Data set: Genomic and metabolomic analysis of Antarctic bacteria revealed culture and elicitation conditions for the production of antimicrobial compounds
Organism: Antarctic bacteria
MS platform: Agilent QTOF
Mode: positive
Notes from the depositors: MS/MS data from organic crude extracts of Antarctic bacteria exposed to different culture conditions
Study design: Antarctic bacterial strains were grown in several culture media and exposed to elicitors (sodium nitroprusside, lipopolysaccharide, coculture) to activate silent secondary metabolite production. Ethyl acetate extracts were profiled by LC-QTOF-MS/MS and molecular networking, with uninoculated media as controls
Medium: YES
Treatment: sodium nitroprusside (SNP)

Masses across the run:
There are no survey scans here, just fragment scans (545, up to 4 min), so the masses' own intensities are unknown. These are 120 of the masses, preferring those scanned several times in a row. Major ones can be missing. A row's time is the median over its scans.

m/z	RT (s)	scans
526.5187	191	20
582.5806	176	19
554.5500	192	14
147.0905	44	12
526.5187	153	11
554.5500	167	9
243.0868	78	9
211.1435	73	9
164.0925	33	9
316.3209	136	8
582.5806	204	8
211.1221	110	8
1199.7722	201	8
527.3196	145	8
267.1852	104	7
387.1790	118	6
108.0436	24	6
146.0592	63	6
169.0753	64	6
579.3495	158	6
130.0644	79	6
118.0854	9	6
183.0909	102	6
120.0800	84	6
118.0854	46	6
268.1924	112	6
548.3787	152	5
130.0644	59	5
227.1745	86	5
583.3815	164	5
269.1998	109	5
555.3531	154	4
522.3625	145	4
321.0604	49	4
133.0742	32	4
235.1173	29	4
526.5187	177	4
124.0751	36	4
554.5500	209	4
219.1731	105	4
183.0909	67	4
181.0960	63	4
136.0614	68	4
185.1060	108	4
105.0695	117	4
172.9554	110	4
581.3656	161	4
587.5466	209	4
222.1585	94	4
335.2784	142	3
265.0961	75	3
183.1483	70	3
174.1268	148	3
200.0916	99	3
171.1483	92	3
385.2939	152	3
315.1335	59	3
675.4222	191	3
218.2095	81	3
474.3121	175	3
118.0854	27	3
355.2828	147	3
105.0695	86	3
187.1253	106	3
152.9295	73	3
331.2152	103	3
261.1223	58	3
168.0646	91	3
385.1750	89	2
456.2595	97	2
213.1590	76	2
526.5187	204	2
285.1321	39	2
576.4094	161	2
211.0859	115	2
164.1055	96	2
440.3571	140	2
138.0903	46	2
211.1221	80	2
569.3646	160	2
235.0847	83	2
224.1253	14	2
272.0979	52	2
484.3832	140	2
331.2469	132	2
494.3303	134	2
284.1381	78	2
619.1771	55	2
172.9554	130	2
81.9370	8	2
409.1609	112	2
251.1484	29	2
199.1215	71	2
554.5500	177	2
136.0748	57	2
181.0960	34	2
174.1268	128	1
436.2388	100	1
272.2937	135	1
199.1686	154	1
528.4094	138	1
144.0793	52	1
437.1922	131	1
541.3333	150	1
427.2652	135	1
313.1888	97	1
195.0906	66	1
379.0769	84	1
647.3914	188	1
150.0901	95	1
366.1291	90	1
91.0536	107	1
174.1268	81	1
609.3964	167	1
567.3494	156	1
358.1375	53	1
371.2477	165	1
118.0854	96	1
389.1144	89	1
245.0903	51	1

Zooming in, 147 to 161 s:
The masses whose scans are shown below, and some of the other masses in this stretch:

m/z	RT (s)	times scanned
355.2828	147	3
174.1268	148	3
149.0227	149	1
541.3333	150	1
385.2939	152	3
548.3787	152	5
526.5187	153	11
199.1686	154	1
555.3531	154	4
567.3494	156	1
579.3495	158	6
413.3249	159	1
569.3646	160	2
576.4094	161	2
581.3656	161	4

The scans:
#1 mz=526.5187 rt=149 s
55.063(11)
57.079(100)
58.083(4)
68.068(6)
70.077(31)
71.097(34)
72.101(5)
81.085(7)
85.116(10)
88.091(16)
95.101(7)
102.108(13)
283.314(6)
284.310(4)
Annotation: Composition C33H68NO3+; not identified further. This scan alone may not settle the call. Some main peaks are unassigned, so the spectrum may be mixed.

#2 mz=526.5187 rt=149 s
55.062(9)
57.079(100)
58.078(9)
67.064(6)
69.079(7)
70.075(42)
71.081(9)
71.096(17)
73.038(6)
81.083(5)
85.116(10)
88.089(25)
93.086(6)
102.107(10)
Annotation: Composition C33H68NO3+; not identified further. This scan alone may not settle the call. Some main peaks are unassigned, so the spectrum may be mixed.

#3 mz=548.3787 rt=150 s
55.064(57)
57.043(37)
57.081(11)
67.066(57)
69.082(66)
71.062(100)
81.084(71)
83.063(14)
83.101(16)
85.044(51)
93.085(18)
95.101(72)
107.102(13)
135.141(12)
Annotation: Tentative composition C28H54NO9+. This scan alone may not settle the call. Some main peaks are unassigned, so the spectrum may be mixed.

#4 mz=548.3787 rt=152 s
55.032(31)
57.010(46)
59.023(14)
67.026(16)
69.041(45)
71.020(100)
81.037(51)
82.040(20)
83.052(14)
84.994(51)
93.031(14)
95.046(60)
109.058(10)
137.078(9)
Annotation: Tentative composition C28H54NO9+. This scan alone may not settle the call. Some main peaks are unassigned, so the spectrum may be mixed.

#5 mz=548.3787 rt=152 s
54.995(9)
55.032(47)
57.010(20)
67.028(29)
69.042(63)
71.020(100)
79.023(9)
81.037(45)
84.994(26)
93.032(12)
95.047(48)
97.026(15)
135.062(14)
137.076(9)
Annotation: Tentative composition C28H54NO9+. This scan alone may not settle the call. Some main peaks are unassigned, so the spectrum may be mixed.

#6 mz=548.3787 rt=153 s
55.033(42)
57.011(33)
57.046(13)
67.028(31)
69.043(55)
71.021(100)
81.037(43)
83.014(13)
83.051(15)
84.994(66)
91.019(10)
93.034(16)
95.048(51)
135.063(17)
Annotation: Tentative composition C28H54NO9+. This scan alone may not settle the call. Some main peaks are unassigned, so the spectrum may be mixed.

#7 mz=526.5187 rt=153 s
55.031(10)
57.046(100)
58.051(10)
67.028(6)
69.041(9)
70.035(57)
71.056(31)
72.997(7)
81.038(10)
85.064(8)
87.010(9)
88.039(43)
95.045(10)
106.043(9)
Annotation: Composition C33H68NO3+; not identified further. This scan alone may not settle the call. Some main peaks are unassigned, so the spectrum may be mixed.

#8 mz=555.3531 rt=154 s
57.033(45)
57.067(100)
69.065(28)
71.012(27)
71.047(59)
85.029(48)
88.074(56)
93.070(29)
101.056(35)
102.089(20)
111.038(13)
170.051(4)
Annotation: Tentative composition C28H52NaO9+. This ion alone may not settle the call.

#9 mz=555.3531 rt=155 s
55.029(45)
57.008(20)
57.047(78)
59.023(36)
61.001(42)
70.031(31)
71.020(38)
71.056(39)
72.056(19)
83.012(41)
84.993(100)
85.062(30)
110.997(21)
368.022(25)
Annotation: Tentative composition C28H52NaO9+. This ion alone may not settle the call. Some main peaks are unassigned, so the spectrum may be mixed.

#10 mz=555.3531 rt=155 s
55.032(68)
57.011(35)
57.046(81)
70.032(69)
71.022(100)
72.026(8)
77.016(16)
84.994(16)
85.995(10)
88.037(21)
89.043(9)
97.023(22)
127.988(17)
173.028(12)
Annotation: Tentative composition C28H52NaO9+. This ion alone may not settle the call. Some main peaks are unassigned, so the spectrum may be mixed.

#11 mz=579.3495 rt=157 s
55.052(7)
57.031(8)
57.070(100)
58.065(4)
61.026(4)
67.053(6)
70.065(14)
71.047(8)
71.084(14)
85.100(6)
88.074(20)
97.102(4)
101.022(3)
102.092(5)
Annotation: Fragments with one fitting formula: 85.100 C6H13+, 71.084 C5H11+, 70.065 C4H8N+, 57.070 C4H9+. Formula: undetermined. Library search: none.

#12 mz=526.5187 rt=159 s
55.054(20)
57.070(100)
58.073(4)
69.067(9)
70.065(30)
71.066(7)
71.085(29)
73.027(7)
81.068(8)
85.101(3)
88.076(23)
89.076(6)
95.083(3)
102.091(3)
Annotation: Composition C33H68NO3+; not identified further.
Assigned peaks:
- m/z 55.054 C4H7+
- m/z 57.070 C4H9+
- m/z 71.085 C5H11+
- m/z 73.027 C3H5O2+
- m/z 81.068 C6H9+

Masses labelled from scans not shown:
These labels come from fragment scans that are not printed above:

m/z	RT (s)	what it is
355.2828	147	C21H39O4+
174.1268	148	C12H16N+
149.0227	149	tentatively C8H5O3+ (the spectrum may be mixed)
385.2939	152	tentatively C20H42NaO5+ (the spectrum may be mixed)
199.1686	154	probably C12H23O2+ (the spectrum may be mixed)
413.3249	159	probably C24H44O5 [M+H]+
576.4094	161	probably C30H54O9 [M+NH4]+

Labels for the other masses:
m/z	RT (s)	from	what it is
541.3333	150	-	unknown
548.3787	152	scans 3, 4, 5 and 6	tentatively C28H54NO9+ (the spectrum may be mixed)
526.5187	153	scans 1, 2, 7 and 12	probably C33H68NO3+ (the spectrum may be mixed)
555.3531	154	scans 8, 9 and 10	tentatively C28H52NaO9+
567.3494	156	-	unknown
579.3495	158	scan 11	unknown
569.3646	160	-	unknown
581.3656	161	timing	probably [M+Na]+ of the molecule that gives 576.4094 (C30H54O9)

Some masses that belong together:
- At 161 s, 2 masses probably come from one molecule, C30H54O9: 576.4094 [M+NH4]+ and 581.3656 [M+Na]+.